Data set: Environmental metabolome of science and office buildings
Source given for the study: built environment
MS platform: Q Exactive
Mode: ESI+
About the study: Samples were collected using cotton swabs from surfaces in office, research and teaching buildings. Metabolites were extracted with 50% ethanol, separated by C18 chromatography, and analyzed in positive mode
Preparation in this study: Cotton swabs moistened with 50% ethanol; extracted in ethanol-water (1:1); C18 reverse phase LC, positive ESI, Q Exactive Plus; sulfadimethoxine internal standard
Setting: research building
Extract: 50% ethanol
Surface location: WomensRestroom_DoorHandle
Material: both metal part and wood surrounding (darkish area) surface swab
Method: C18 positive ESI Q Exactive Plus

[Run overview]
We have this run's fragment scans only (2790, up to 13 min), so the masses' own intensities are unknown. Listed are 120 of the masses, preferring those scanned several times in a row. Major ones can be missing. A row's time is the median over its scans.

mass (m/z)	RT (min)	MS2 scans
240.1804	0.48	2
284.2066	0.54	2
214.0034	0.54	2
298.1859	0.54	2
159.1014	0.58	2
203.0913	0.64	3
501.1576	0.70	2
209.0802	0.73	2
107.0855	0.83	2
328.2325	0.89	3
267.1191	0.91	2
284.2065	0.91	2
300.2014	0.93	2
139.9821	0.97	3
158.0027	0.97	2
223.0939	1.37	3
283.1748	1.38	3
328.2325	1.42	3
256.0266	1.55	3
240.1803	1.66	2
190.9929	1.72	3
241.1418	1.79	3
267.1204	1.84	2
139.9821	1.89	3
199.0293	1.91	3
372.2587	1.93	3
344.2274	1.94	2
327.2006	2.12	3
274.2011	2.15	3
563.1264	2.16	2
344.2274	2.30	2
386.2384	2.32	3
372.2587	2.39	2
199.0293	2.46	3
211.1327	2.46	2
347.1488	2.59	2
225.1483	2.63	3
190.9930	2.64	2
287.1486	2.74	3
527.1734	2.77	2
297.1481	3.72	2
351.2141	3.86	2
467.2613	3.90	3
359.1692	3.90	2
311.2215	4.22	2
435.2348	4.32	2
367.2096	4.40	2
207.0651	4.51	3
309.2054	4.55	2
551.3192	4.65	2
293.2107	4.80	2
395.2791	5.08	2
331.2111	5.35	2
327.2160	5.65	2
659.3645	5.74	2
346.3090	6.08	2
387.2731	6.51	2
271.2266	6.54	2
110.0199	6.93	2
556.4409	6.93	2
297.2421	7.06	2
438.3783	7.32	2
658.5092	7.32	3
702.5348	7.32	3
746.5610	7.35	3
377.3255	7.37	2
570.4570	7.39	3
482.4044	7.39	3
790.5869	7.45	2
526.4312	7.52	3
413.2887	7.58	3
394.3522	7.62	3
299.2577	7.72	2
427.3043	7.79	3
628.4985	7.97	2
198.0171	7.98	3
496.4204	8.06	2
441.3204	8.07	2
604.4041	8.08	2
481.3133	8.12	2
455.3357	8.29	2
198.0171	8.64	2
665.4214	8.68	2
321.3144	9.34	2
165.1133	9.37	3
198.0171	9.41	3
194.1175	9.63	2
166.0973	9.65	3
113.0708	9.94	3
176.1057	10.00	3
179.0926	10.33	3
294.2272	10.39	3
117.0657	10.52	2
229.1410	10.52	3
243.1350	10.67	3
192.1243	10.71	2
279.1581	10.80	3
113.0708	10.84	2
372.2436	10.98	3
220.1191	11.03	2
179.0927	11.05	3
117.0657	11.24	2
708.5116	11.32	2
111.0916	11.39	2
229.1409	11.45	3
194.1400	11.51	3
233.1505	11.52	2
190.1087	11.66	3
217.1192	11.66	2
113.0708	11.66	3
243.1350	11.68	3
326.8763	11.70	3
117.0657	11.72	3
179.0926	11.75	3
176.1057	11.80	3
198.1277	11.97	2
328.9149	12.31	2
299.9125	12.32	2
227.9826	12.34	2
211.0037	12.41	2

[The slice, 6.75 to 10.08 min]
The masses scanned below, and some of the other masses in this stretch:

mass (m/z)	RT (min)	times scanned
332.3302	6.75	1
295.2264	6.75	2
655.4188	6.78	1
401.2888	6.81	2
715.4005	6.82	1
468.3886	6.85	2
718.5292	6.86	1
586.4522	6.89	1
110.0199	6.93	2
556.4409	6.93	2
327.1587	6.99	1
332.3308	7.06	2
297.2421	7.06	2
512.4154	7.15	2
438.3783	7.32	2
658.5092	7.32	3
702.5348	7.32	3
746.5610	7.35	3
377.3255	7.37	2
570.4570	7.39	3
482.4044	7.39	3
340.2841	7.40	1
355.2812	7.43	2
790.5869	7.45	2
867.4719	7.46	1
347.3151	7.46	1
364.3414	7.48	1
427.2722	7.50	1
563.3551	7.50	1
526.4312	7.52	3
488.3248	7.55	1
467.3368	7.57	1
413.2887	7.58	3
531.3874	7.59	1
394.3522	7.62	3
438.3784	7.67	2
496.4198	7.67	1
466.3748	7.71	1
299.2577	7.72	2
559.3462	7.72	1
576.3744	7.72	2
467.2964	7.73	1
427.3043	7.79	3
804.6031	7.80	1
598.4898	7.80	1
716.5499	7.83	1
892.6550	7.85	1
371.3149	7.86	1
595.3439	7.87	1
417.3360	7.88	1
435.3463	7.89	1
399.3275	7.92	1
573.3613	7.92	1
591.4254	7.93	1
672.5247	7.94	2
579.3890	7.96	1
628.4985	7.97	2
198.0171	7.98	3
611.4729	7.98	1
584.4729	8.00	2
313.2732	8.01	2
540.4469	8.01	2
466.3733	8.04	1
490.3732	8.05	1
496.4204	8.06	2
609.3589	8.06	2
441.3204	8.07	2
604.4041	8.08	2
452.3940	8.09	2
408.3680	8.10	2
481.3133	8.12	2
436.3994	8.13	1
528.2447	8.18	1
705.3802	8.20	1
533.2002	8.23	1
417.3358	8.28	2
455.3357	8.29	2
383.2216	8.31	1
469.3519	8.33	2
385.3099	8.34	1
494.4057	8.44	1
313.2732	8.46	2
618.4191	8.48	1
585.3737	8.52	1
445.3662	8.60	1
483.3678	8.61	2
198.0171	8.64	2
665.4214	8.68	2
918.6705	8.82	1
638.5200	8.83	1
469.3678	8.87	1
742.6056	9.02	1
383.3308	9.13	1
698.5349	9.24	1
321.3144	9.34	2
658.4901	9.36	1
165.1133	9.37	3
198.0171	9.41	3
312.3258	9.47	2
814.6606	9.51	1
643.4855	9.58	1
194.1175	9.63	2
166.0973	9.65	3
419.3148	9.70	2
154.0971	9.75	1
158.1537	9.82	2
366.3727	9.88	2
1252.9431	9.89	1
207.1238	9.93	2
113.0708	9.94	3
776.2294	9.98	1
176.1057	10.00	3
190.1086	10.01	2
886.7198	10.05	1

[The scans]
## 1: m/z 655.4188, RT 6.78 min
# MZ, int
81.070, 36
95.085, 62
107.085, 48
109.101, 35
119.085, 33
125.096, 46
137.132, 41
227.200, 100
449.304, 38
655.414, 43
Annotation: Tentative formulas, best first: C39H59O8+ 0.70; C33H60N4O7P+ 0.24. The first would be C39H58O8 as [M+H]+. Assuming C39H59O8+: assigned product ions: 449.304 C30H41O3+, 227.200 C14H27O2+, 137.132 C10H17+, 125.096 C8H13O+, 119.085 C9H11+, 109.101 C8H13+, 107.085 C8H11+, 95.085 C7H11+, 81.070 C6H9+.

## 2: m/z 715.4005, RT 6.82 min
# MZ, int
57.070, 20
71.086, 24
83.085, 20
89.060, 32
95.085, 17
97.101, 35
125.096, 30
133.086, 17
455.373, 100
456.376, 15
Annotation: Tentative formulas, best first: C35H59N2O13+ 0.34. Small ions: 133.086 C6H13O3+, 125.096 C8H13O+, 97.101 C7H13+, 95.085 C7H11+, 89.060 C4H9O2+, 83.085 C6H11+, 71.086 C5H11+, 57.070 C4H9+.

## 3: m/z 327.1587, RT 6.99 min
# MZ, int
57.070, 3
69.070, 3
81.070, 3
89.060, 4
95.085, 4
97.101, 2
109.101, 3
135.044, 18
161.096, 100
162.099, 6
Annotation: C20H23O4+; most likely C20H22O4 as [M+H]+. No structure assigned. Estimated probability 0.88.
Assigned peaks:
  m/z 161.096 C11H13O+
  m/z 135.044 C8H7O2+

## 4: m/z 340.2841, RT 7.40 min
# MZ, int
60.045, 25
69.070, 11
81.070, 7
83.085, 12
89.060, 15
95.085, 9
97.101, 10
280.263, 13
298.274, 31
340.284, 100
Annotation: C20H38NO3+; most likely C20H37NO3 as [M+H]+. No structure assigned. Estimated probability 0.79. Likely class: Fatty Acyls.
Assigned peaks:
  m/z 340.284 C20H38NO3+ (precursor)
  m/z 298.274 C18H36NO2+
  m/z 280.263 C18H34NO+
  m/z 97.101 C7H13+
  m/z 95.085 C7H11+
  m/z 83.085 C6H11+
  m/z 81.070 C6H9+
  m/z 69.070 C5H9+
  m/z 60.045 C2H6NO+

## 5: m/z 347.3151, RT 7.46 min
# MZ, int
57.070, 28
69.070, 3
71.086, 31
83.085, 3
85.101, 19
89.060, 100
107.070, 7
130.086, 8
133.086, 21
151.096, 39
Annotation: Likely 2-[2-(2-tetradecoxyethoxy)ethoxy]ethanol, CCCCCCCCCCCCCCOCCOCCOCCO or a close isomer (C20H42O4, [M+H]+). Estimated probability 0.71. Likely class: Organooxygen compounds.
Assigned peaks:
  m/z 151.096 C6H15O4+
  m/z 107.070 C4H11O3+
  m/z 85.101 C6H13+
  m/z 71.086 C5H11+
  m/z 57.070 C4H9+

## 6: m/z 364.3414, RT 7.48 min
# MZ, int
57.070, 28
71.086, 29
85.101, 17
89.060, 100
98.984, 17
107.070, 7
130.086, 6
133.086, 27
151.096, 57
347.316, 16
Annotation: Comes out with scan 5, and together they fit one molecule, C20H42O4, as [M+H]+ there and [M+NH4]+ here. [M+NH4]+ of C20H42O4; a weak lead is 2-[2-(2-tetradecoxyethoxy)ethoxy]ethanol, CCCCCCCCCCCCCCOCCOCCOCCO or something close to it. Estimated probability 0.69. Likely class: Organooxygen compounds.
Assigned peaks:
  m/z 347.316 C20H43O4+
  m/z 151.096 C6H15O4+
  m/z 107.070 C4H11O3+
  m/z 85.101 C6H13+
  m/z 71.086 C5H11+
  m/z 57.070 C4H9+

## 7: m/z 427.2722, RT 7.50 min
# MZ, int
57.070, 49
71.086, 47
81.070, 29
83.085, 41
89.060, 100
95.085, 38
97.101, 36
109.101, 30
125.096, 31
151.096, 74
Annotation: Best ion formula, uncertain: C20H43O7S+. Another ion of the same compound would help confirm this. Estimated probability 0.57.
Assigned peaks:
  m/z 151.096 C6H15O4+
  m/z 125.096 C8H13O+
  m/z 109.101 C8H13+
  m/z 97.101 C7H13+
  m/z 95.085 C7H11+
  m/z 89.060 C4H9O2+
  m/z 83.085 C6H11+
  m/z 81.070 C6H9+
  m/z 71.086 C5H11+
  m/z 57.070 C4H9+

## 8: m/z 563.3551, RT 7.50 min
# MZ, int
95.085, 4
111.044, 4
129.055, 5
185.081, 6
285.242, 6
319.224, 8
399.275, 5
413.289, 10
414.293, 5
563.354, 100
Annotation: Best ion formula, uncertain: C30H52NaO8+.
Assigned peaks:
  m/z 563.354 C30H52NaO8+ (precursor)
  m/z 413.289 C23H41O6+
  m/z 319.224 C18H32NaO3+
  m/z 285.242 C17H33O3+
  m/z 185.081 C9H13O4+
  m/z 129.055 C6H9O3+
  m/z 111.044 C6H7O2+
  m/z 95.085 C7H11+

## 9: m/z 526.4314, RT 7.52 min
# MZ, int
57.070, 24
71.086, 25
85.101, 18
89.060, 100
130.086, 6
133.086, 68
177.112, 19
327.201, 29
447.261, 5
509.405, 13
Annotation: [M+NH4]+ of C27H56O8; a weak lead is CCCCCCCCCCCCCOCCOCCOCCOCCOCCOCCOCCO or something close to it. Estimated probability 0.68. Likely class: Organooxygen compounds.
Assigned peaks:
  m/z 509.405 C27H57O8+
  m/z 327.201 C14H31O8+
  m/z 85.101 C6H13+
  m/z 71.086 C5H11+
  m/z 57.070 C4H9+

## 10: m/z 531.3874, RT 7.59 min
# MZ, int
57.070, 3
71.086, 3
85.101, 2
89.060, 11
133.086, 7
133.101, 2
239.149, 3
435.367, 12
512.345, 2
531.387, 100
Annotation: Comes out with scan 9, and the two masses fit one molecule, C27H56O8, as [M+NH4]+ there and [M+Na]+ here. The ion is then C27H56NaO8+.
Assigned peaks:
  m/z 531.387 C27H56NaO8+ (precursor)
  m/z 435.367 C24H51O6+
  m/z 239.149 C10H23O6+
  m/z 133.101 C10H13+
  m/z 85.101 C6H13+
  m/z 71.086 C5H11+
  m/z 57.070 C4H9+

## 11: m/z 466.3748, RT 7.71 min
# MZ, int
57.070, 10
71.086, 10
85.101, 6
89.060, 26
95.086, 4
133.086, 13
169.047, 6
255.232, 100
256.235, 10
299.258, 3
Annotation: [M+NH4]+ of C24H48O7; a weak lead is CCCCCCCCCCCCCC(=O)OCCOCCOCCOCCOCCO or something close to it. Estimated probability 0.62.
Assigned peaks:
  m/z 255.232 C16H31O2+
  m/z 85.101 C6H13+
  m/z 71.086 C5H11+
  m/z 57.070 C4H9+

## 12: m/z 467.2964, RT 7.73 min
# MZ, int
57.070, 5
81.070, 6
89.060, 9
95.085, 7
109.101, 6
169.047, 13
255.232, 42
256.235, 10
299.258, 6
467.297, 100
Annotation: C24H44NaO7+; most likely C24H44O7 as [M+Na]+. No structure assigned. Estimated probability 0.77.
Assigned peaks:
  m/z 467.297 C24H44NaO7+ (precursor)
  m/z 299.258 C18H35O3+
  m/z 255.232 C16H31O2+
  m/z 169.047 C6H10NaO4+
  m/z 109.101 C8H13+
  m/z 95.085 C7H11+
  m/z 81.070 C6H9+
  m/z 57.070 C4H9+

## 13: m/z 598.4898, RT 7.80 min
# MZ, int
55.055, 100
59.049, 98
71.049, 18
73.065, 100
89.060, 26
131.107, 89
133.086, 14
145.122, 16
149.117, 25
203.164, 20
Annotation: Best ion formula, uncertain: C31H68NO9+. Estimated probability 0.55.
Assigned peaks:
  m/z 203.164 C11H23O3+
  m/z 149.117 C7H17O3+
  m/z 145.122 C8H17O2+
  m/z 131.107 C7H15O2+
  m/z 73.065 C4H9O+
  m/z 71.049 C4H7O+
  m/z 59.049 C3H7O+
  m/z 55.055 C4H7+
Ranked candidates for C31H64O9 [M+NH4]+:
  11% OCCCCOCCCCOCCCCOCCCCOCCCCOCCCCOCCCCOCCCO (in silico)
  89% other

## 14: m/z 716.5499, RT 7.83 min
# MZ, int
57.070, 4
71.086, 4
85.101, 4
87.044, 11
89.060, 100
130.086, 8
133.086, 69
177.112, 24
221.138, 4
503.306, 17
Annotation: C36H78NO12+; most likely C36H74O12 as [M+NH4]+. No structure assigned. Estimated probability 0.76.
Assigned peaks:
  m/z 503.306 C22H47O12+
  m/z 177.112 C8H17O4+
  m/z 133.086 C6H13O3+
  m/z 89.060 C4H9O2+
  m/z 87.044 C4H7O2+
  m/z 85.101 C6H13+
  m/z 71.086 C5H11+
  m/z 57.070 C4H9+
Ranked candidates for C36H74O12 [M+NH4]+:
  46% CCCCCCCCCCCCCCOCCOCCOCCOCCOCCOCCOCCOCCOCCOCCOCCO
  54% other

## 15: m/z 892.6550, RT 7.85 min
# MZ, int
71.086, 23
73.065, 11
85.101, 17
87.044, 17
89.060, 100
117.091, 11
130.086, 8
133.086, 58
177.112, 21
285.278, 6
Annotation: [M+NH4]+ of C44H90O16; a weak lead is CCCCCCCCCCCCCCOCCOCCOCCOCCOCCOCCOCCOCCOCCOCCOCCOCCOCCOCCOCCO or something close to it. Estimated probability 0.52.
Assigned peaks:
  m/z 285.278 C18H37O2+
  m/z 177.112 C8H17O4+
  m/z 133.086 C6H13O3+
  m/z 117.091 C6H13O2+
  m/z 89.060 C4H9O2+
  m/z 87.044 C4H7O2+
  m/z 85.101 C6H13+
  m/z 73.065 C4H9O+
  m/z 71.086 C5H11+
Ranked candidates for C44H90O16 [M+NH4]+:
  33% CCCCCCCCCCCCCCOCCOCCOCCOCCOCCOCCOCCOCCOCCOCCOCCOCCOCCOCCOCCO
  67% other

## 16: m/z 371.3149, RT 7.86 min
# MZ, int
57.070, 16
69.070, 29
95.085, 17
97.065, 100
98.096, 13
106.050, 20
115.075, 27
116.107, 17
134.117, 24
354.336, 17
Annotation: C22H43O4+; most likely C22H42O4 as [M+H]+. No structure assigned. Estimated probability 0.86.
Assigned peaks:
  m/z 115.075 C6H11O2+
  m/z 97.065 C6H9O+
  m/z 95.085 C7H11+
  m/z 69.070 C5H9+
  m/z 57.070 C4H9+

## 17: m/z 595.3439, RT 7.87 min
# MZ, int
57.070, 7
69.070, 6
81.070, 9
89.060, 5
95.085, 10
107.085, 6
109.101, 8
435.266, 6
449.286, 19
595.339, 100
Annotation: Precursor loses C6H10O4 to 449.286. Small ions: 109.101 C8H13+, 107.085 C8H11+, 95.085 C7H11+, 89.060 C4H9O2+, 81.070 C6H9+, 69.070 C5H9+, 57.070 C4H9+.

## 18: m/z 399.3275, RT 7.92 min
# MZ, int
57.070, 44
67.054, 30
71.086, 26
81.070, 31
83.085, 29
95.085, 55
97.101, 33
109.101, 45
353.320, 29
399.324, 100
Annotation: Best ion formula, uncertain: C27H43O2+. Estimated probability 0.80.
Assigned peaks:
  m/z 399.324 C27H43O2+ (precursor)
  m/z 353.320 C26H41+
  m/z 109.101 C8H13+
  m/z 97.101 C7H13+
  m/z 95.085 C7H11+
  m/z 83.085 C6H11+
  m/z 81.070 C6H9+
  m/z 71.086 C5H11+
  m/z 67.054 C5H7+
  m/z 57.070 C4H9+

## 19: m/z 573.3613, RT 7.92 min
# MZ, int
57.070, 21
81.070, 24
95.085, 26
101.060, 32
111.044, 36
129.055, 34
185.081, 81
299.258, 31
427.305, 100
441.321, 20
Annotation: Best ion formula, uncertain: C30H53O10+. This scan alone may not settle the call. Estimated probability 0.66.
Assigned peaks:
  m/z 441.321 C25H45O6+
  m/z 427.305 C24H43O6+
  m/z 299.258 C18H35O3+
  m/z 185.081 C9H13O4+
  m/z 129.055 C6H9O3+
  m/z 111.044 C6H7O2+
  m/z 101.060 C5H9O2+
  m/z 95.085 C7H11+
  m/z 81.070 C6H9+
  m/z 57.070 C4H9+

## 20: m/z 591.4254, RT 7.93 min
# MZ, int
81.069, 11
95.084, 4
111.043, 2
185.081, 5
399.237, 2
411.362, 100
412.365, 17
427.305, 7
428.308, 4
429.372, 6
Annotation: C35H59O7+; most likely C35H58O7 as [M+H]+. No structure assigned. This scan alone may not settle the call. Estimated probability 0.80.
Assigned peaks:
  m/z 429.372 C29H49O2+
  m/z 427.305 C24H43O6+
  m/z 411.362 C29H47O+
  m/z 185.081 C9H13O4+
Ranked candidates for C35H58O7 [M+H]+:
  35% CCC(CCC(C)C1CCC2C3C(=O)C=C4CC(OC5OC(CO)C(O)C(O)C5O)CCC4(C)C3CCC12C)C(C)C
  65% other

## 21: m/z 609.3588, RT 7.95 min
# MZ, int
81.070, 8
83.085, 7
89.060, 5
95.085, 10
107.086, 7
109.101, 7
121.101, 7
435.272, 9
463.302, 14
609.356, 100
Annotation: Precursor loses C6H10O4 to 463.302. Small ions: 121.101 C9H13+, 109.101 C8H13+, 107.086 C8H11+, 95.085 C7H11+, 89.060 C4H9O2+, 83.085 C6H11+, 81.070 C6H9+.

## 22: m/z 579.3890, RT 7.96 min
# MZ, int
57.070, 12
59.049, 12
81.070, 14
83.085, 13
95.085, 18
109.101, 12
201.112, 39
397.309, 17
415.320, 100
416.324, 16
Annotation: C33H55O8+; most likely C33H54O8 as [M+H]+. No structure assigned. Estimated probability 0.75.
Assigned peaks:
  m/z 415.320 C27H43O3+
  m/z 397.309 C27H41O2+
  m/z 201.112 C10H17O4+
  m/z 109.101 C8H13+
  m/z 95.085 C7H11+
  m/z 83.085 C6H11+
  m/z 81.070 C6H9+
  m/z 59.049 C3H7O+
  m/z 57.070 C4H9+

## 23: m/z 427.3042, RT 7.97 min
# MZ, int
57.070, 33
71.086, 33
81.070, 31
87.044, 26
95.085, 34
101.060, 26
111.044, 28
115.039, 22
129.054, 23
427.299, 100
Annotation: Tentative formulas, best first: C24H43O6+ 0.66. The first would be C24H42O6 as [M+H]+. Assuming C24H43O6+: fragment formulas: 129.054 C6H9O3+, 115.039 C5H7O3+, 111.044 C6H7O2+, 101.060 C5H9O2+, 95.085 C7H11+, 87.044 C4H7O2+, 81.070 C6H9+, 71.086 C5H11+, 57.070 C4H9+.

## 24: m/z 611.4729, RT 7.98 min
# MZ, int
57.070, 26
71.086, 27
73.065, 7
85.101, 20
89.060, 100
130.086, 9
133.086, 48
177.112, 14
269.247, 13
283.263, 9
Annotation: [M+H]+ of C32H66O10; a weak lead is CCCCCCCCCCCCCCOCCOCCOCCOCCOCCOCCOCCOCCOCCO or something close to it. Estimated probability 0.54.
Assigned peaks:
  m/z 283.263 C18H35O2+
  m/z 269.247 C17H33O2+
  m/z 177.112 C8H17O4+
  m/z 133.086 C6H13O3+
  m/z 89.060 C4H9O2+
  m/z 85.101 C6H13+
  m/z 73.065 C4H9O+
  m/z 71.086 C5H11+
  m/z 57.070 C4H9+

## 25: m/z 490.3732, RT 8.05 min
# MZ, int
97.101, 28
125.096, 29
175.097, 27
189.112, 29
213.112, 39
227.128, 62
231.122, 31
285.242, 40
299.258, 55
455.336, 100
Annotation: [M+NH4]+ of C26H48O7; a weak lead is CCCCCCCCCCCC(=O)OC(CO)COC(=O)CCCCCCCC(=O)OCC or something close to it. Estimated probability 0.52. Likely class: Glycerolipids.
Assigned peaks:
  m/z 455.336 C26H47O6+
  m/z 299.258 C18H35O3+
  m/z 285.242 C17H33O3+
  m/z 231.122 C11H19O5+
  m/z 227.128 C12H19O4+
  m/z 213.112 C11H17O4+
  m/z 189.112 C9H17O4+
  m/z 175.097 C8H15O4+
  m/z 125.096 C8H13O+
  m/z 97.101 C7H13+

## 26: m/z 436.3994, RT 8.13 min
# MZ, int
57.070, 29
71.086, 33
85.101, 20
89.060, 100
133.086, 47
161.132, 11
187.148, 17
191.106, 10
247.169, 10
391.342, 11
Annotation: C24H54NO5+; most likely C24H50O5 as [M+NH4]+. No structure assigned. Estimated probability 0.83.
Assigned peaks:
  m/z 391.342 C22H47O5+
  m/z 187.148 C14H19+
  m/z 161.132 C12H17+
  m/z 85.101 C6H13+
  m/z 71.086 C5H11+
  m/z 57.070 C4H9+
Ranked candidates for C24H50O5 [M+NH4]+:
  49% 2-[2-[2-(2-hexadecoxyethoxy)ethoxy]ethoxy]ethanol, CCCCCCCCCCCCCCCCOCCOCCOCCOCCO
  51% other

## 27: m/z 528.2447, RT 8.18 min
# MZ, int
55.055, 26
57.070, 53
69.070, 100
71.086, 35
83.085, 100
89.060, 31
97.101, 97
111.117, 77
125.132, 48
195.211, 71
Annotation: Best ion formula, uncertain: C26H42NO6S2+. Estimated probability 0.51.
Assigned peaks:
  m/z 195.211 C14H27+
  m/z 125.132 C9H17+
  m/z 111.117 C8H15+
  m/z 97.101 C7H13+
  m/z 83.085 C6H11+
  m/z 71.086 C5H11+
  m/z 69.070 C5H9+
  m/z 57.070 C4H9+
  m/z 55.055 C4H7+

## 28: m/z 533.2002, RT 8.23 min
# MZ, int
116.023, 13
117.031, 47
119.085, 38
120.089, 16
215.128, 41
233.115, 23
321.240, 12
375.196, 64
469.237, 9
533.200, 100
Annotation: Small ions: 119.085 C9H11+.

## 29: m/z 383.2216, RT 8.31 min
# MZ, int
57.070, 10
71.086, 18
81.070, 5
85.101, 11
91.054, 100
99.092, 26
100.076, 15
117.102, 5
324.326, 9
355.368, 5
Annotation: C24H31O4+; most likely C24H30O4 as [M+H]+. No structure assigned. Estimated probability 0.86. Likely class: Benzene and substituted derivatives.
Assigned peaks:
  m/z 91.054 C7H7+
  m/z 85.101 C6H13+
  m/z 81.070 C6H9+
  m/z 71.086 C5H11+
  m/z 57.070 C4H9+
Ranked candidates for C24H30O4 [M+H]+:
  18% dibenzyl decanedioate, O=C(CCCCCCCCC(=O)OCc1ccccc1)OCc1ccccc1
  3% 2-O-benzyl 1-O-nonyl benzene-1,2-dicarboxylate, CCCCCCCCCOC(=O)c1ccccc1C(=O)OCc1ccccc1
  79% other

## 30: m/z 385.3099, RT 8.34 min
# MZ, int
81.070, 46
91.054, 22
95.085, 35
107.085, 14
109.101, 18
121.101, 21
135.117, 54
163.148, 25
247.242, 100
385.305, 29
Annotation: Best ion formula, uncertain: C26H41O2+. Estimated probability 0.83.
Assigned peaks:
  m/z 385.305 C26H41O2+ (precursor)
  m/z 247.242 C18H31+
  m/z 163.148 C12H19+
  m/z 135.117 C10H15+
  m/z 121.101 C9H13+
  m/z 109.101 C8H13+
  m/z 107.085 C8H11+
  m/z 95.085 C7H11+
  m/z 91.054 C7H7+
  m/z 81.070 C6H9+

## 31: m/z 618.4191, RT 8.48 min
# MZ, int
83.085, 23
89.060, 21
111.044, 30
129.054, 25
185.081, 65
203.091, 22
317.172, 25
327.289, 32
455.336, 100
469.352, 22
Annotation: Best ion formula, uncertain: C32H60NO10+.
Assigned peaks:
  m/z 469.352 C27H49O6+
  m/z 455.336 C26H47O6+
  m/z 327.289 C20H39O3+
  m/z 203.091 C9H15O5+
  m/z 185.081 C9H13O4+
  m/z 129.054 C6H9O3+
  m/z 111.044 C6H7O2+
  m/z 89.060 C4H9O2+
  m/z 83.085 C6H11+

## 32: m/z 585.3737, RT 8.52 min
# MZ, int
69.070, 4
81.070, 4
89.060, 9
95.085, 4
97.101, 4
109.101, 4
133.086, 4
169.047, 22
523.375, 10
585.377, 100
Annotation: Tentative formulas, best first: C33H54NaO7+ 0.11. Small ions: 133.086 C6H13O3+, 109.101 C8H13+, 97.101 C7H13+, 95.085 C7H11+, 89.060 C4H9O2+, 81.070 C6H9+, 69.070 C5H9+.

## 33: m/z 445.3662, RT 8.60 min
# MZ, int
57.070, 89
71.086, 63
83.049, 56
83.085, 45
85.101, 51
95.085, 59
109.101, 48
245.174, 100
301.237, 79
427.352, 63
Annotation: C29H49O3+; most likely C29H48O3 as [M+H]+. No structure assigned. This scan alone may not settle the call. Estimated probability 0.79.
Assigned peaks:
  m/z 109.101 C8H13+
  m/z 95.085 C7H11+
  m/z 85.101 C6H13+
  m/z 83.085 C6H11+
  m/z 83.049 C5H7O+
  m/z 71.086 C5H11+
  m/z 57.070 C4H9+
Ranked candidates for C29H48O3 [M+H]+:
  7% CCC(CCC(C)C1CCC2C3CC(O)(O)C4=CC(=O)CCC4(C)C3CCC12C)C(C)C (in silico)
  3% CCC(CCC(C)C1CCC2C3CC(OO)C4=CC(=O)CCC4(C)C3CCC12C)C(C)C
  90% other

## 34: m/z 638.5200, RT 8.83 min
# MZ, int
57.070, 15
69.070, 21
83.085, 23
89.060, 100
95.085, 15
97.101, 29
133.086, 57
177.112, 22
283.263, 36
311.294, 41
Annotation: [M+NH4]+ of C34H68O9; a weak lead is CCCCCCCCC=CCCCCCCCCOCCOCCOCCOCCOCCOCCOCCOCCO or something close to it. Estimated probability 0.53. Likely class: Organooxygen compounds.
Assigned peaks:
  m/z 311.294 C20H39O2+
  m/z 283.263 C18H35O2+
  m/z 97.101 C7H13+
  m/z 95.085 C7H11+
  m/z 83.085 C6H11+
  m/z 69.070 C5H9+
  m/z 57.070 C4H9+

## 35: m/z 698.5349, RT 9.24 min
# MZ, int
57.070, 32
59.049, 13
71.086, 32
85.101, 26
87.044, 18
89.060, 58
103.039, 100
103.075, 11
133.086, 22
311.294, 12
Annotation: Small ions: 133.086 C6H13O3+, 103.075 C5H11O2+, 103.039 C4H7O3+, 89.060 C4H9O2+, 87.044 C4H7O2+, 85.101 C6H13+, 71.086 C5H11+, 59.049 C3H7O+, 57.070 C4H9+.

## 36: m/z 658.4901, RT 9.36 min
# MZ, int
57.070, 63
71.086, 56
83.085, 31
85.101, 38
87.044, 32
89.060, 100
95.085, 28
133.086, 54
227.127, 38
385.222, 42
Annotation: Best ion formula, uncertain: C36H68NO9+.
Assigned peaks:
  m/z 385.222 C20H33O7+
  m/z 227.127 C12H19O4+
  m/z 95.085 C7H11+
  m/z 87.044 C4H7O2+
  m/z 85.101 C6H13+
  m/z 83.085 C6H11+
  m/z 71.086 C5H11+
  m/z 57.070 C4H9+

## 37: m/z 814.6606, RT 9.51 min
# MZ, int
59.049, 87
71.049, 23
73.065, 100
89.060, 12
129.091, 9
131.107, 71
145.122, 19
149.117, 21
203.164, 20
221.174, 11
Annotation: C43H92NO12+; most likely C43H88O12 as [M+NH4]+. No structure assigned. This scan alone may not settle the call. Estimated probability 0.75.
Assigned peaks:
  m/z 221.174 C11H25O4+
  m/z 203.164 C11H23O3+
  m/z 149.117 C7H17O3+
  m/z 145.122 C8H17O2+
  m/z 131.107 C7H15O2+
  m/z 129.091 C7H13O2+
  m/z 73.065 C4H9O+
  m/z 71.049 C4H7O+
  m/z 59.049 C3H7O+

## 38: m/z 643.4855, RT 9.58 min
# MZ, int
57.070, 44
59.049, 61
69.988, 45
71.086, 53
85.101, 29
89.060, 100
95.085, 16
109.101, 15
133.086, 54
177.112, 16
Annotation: Small ions: 133.086 C6H13O3+, 109.101 C8H13+, 95.085 C7H11+, 89.060 C4H9O2+, 85.101 C6H13+, 71.086 C5H11+, 59.049 C3H7O+, 57.070 C4H9+.

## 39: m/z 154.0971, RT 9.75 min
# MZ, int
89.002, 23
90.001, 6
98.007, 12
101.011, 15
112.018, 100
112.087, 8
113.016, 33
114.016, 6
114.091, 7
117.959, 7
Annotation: C7H12N3O+; most likely C7H11N3O as [M+H]+. No structure assigned. Much of the strong signal is not assigned to this ion.

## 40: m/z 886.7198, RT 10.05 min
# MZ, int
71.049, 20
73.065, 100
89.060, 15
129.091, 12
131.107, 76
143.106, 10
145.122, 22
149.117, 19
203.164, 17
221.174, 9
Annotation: Small ions: 149.117 C7H17O3+, 145.122 C8H17O2+, 143.106 C8H15O2+, 131.107 C7H15O2+, 129.091 C7H13O2+, 89.060 C4H9O2+, 73.065 C4H9O+, 71.049 C4H7O+.

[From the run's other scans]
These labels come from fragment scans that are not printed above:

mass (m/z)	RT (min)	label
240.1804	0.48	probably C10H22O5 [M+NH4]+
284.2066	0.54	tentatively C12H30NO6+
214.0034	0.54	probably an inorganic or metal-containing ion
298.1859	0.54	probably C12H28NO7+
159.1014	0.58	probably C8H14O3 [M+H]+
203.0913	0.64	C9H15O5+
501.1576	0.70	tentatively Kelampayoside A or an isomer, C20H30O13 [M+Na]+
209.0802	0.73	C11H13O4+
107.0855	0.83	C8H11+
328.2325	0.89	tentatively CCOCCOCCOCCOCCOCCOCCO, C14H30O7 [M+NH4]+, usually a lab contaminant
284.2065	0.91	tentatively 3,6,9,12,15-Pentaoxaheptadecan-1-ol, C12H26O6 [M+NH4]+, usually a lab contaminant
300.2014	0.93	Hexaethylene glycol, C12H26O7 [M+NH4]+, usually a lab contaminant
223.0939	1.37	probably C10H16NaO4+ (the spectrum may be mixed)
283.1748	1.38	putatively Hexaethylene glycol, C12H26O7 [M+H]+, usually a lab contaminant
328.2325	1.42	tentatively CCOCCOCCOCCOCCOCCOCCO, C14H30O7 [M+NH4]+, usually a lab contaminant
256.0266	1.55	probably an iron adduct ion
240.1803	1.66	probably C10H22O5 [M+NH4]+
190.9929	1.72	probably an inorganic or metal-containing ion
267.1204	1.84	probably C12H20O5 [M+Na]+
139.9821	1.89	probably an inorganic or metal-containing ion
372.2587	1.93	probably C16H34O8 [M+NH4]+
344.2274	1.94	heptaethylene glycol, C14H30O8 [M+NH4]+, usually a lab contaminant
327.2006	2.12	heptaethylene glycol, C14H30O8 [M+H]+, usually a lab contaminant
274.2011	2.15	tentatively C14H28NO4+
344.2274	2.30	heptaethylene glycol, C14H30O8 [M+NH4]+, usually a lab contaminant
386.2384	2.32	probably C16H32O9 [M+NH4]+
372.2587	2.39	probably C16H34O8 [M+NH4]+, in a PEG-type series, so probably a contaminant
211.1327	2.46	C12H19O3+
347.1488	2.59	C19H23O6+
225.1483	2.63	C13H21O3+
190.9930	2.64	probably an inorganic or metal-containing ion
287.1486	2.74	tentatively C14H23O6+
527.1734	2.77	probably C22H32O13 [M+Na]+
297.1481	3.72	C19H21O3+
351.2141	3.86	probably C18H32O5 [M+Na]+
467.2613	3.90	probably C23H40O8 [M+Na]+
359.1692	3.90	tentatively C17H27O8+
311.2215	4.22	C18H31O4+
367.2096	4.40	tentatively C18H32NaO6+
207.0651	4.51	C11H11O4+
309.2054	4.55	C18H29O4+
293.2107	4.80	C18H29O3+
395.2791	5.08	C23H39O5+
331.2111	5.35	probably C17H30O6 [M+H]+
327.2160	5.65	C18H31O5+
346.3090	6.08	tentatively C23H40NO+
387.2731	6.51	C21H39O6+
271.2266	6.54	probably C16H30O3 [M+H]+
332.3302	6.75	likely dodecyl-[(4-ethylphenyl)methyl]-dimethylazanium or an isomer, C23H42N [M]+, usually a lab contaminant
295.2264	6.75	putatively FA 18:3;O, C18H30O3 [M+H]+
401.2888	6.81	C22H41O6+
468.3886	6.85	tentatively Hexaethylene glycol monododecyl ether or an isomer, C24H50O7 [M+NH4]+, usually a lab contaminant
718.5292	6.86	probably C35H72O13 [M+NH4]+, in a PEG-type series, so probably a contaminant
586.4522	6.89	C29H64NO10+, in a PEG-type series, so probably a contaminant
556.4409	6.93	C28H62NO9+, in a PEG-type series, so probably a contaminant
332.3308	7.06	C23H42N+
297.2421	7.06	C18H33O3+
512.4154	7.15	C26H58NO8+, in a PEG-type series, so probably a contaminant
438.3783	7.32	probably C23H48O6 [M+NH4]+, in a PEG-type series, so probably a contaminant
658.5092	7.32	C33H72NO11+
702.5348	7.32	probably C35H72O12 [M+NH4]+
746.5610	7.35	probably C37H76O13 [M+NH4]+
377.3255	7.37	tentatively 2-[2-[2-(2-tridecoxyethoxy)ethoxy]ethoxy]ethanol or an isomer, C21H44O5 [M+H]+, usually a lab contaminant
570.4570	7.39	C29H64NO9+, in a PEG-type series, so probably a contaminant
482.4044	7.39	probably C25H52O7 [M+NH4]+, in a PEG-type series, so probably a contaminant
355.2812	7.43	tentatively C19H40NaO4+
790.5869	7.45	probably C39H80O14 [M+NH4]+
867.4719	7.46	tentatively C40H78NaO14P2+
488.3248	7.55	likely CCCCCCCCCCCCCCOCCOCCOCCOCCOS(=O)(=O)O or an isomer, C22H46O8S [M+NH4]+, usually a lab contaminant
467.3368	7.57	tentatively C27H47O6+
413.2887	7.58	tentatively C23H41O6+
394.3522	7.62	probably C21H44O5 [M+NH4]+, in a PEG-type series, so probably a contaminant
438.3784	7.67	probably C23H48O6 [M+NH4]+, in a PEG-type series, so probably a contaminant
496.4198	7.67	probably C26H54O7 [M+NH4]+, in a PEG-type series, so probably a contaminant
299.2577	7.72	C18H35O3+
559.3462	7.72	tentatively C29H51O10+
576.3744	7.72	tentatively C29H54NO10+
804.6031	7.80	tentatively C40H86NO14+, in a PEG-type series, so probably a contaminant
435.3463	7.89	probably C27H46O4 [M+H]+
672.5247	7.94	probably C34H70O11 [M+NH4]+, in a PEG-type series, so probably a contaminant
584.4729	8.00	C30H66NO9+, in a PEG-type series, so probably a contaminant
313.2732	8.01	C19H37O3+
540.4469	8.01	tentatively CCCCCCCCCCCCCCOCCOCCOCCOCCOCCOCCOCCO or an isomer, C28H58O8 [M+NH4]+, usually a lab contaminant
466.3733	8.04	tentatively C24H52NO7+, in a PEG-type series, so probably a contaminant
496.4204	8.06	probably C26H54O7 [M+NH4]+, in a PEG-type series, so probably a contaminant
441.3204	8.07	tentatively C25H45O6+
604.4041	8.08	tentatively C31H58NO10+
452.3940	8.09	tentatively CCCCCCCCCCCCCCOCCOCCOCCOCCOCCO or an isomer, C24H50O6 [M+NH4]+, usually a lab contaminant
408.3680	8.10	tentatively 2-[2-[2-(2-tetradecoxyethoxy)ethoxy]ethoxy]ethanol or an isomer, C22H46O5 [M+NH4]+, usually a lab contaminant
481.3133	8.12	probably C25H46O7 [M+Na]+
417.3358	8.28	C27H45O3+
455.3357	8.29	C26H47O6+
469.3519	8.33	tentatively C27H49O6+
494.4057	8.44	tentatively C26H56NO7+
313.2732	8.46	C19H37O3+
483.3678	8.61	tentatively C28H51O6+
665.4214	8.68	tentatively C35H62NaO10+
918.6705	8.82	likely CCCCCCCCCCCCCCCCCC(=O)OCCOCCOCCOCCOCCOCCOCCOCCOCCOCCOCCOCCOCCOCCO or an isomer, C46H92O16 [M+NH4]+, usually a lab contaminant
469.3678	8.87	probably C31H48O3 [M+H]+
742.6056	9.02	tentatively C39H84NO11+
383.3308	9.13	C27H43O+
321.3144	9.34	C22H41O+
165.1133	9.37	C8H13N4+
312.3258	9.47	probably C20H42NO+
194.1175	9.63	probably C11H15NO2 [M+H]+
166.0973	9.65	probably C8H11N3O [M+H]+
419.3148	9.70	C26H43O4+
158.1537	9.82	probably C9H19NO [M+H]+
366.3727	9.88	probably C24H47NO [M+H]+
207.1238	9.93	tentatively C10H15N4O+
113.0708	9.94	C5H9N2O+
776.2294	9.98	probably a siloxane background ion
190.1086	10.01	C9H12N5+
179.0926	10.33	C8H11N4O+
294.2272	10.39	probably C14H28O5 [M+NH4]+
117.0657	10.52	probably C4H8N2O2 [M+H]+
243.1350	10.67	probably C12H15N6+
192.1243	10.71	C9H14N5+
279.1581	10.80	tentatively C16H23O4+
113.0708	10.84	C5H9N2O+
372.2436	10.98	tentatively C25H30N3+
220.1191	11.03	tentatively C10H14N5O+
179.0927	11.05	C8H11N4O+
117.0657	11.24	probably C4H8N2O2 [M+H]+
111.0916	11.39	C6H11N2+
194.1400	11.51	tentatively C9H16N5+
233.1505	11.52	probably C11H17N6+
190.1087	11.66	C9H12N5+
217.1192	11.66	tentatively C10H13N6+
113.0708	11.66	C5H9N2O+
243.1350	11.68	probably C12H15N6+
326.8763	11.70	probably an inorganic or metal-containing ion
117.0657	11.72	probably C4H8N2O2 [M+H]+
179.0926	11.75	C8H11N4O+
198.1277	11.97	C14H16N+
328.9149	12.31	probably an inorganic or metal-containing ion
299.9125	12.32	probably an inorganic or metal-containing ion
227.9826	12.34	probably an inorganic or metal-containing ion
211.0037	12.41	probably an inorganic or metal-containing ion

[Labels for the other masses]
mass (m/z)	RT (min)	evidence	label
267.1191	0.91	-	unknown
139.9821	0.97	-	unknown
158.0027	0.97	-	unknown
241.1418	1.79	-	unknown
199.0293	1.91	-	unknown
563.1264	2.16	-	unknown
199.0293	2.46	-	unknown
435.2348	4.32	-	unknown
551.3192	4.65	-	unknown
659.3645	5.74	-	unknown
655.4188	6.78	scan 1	unknown
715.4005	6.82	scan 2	unknown
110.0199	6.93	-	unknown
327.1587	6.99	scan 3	probably C20H22O4 [M+H]+
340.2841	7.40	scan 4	probably C20H37NO3 [M+H]+
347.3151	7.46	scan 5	likely 2-[2-(2-tetradecoxyethoxy)ethoxy]ethanol or an isomer, C20H42O4 [M+H]+, usually a lab contaminant
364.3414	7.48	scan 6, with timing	probably [M+NH4]+ of the molecule that gives 347.3151 (likely 2-[2-(2-tetradecoxyethoxy)ethoxy]ethanol or an isomer), usually a lab contaminant
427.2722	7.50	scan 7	tentatively C20H43O7S+
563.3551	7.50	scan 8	tentatively C30H52NaO8+
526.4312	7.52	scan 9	tentatively CCCCCCCCCCCCCOCCOCCOCCOCCOCCOCCOCCO or an isomer, C27H56O8 [M+NH4]+, usually a lab contaminant
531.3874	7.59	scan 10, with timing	probably [M+Na]+ of the molecule that gives 526.4312 (tentatively CCCCCCCCCCCCCOCCOCCOCCOCCOCCOCCOCCO or an isomer), usually a lab contaminant
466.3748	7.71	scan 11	tentatively CCCCCCCCCCCCCC(=O)OCCOCCOCCOCCOCCO or an isomer, C24H48O7 [M+NH4]+, usually a lab contaminant
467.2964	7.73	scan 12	probably C24H44O7 [M+Na]+
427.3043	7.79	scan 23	unknown
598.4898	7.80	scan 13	tentatively C31H68NO9+
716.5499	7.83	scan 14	probably C36H74O12 [M+NH4]+, in a PEG-type series, so probably a contaminant
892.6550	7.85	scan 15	tentatively CCCCCCCCCCCCCCOCCOCCOCCOCCOCCOCCOCCOCCOCCOCCOCCOCCOCCOCCOCCO or an isomer, C44H90O16 [M+NH4]+, usually a lab contaminant
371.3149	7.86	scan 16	probably C22H42O4 [M+H]+
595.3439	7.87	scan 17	unknown
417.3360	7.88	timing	probably [M+H-H2O]+ of the molecule that gives 435.3463 (C27H46O4)
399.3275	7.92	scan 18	tentatively C27H43O2+
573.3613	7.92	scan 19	tentatively C30H53O10+
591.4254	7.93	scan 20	probably C35H58O7 [M+H]+
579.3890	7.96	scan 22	probably C33H54O8 [M+H]+
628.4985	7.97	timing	probably [M+NH4]+ of the molecule that gives 611.4729 (tentatively CCCCCCCCCCCCCCOCCOCCOCCOCCOCCOCCOCCOCCOCCO or an isomer), usually a lab contaminant
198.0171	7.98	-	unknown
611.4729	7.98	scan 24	tentatively CCCCCCCCCCCCCCOCCOCCOCCOCCOCCOCCOCCOCCOCCO or an isomer, C32H66O10 [M+H]+, usually a lab contaminant
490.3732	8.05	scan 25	tentatively CCCCCCCCCCCC(=O)OC(CO)COC(=O)CCCCCCCC(=O)OCC or an isomer, C26H48O7 [M+NH4]+
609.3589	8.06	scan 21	unknown
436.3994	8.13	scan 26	probably C24H50O5 [M+NH4]+
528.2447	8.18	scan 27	tentatively C26H42NO6S2+
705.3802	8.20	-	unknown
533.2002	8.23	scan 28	unknown
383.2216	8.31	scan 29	probably C24H30O4 [M+H]+
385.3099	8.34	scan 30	tentatively C26H41O2+
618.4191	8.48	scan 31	tentatively C32H60NO10+
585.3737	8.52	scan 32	unknown
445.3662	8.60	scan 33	probably C29H48O3 [M+H]+
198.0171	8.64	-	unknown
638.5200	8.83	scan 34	tentatively CCCCCCCCC=CCCCCCCCCOCCOCCOCCOCCOCCOCCOCCOCCO or an isomer, C34H68O9 [M+NH4]+, usually a lab contaminant
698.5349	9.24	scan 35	unknown
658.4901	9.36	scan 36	tentatively C36H68NO9+
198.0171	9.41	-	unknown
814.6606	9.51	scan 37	probably C43H88O12 [M+NH4]+
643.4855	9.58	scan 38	unknown
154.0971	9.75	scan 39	probably C7H11N3O [M+H]+ (the spectrum may be mixed)
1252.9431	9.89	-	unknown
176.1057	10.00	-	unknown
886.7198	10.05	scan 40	unknown
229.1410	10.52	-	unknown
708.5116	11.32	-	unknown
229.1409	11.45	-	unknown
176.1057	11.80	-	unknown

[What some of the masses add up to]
- At 7.46 min, 2 masses probably come from one molecule, likely 2-[2-(2-tetradecoxyethoxy)ethoxy]ethanol or an isomer (C20H42O4), usually a lab contaminant: 347.3151 [M+H]+ and 364.3414 [M+NH4]+.
- At 7.52 min, 2 masses probably come from one molecule, tentatively CCCCCCCCCCCCCOCCOCCOCCOCCOCCOCCOCCO or an isomer (C27H56O8), usually a lab contaminant: 526.4312 [M+NH4]+ and 531.3874 [M+Na]+.
- At 7.89 min, 2 masses probably come from one molecule, C27H46O4: 435.3463 [M+H]+ and 417.3360 [M+H-H2O]+.
- At 7.98 min, 2 masses probably come from one molecule, tentatively CCCCCCCCCCCCCCOCCOCCOCCOCCOCCOCCOCCOCCOCCO or an isomer (C32H66O10), usually a lab contaminant: 611.4729 [M+H]+ and 628.4985 [M+NH4]+.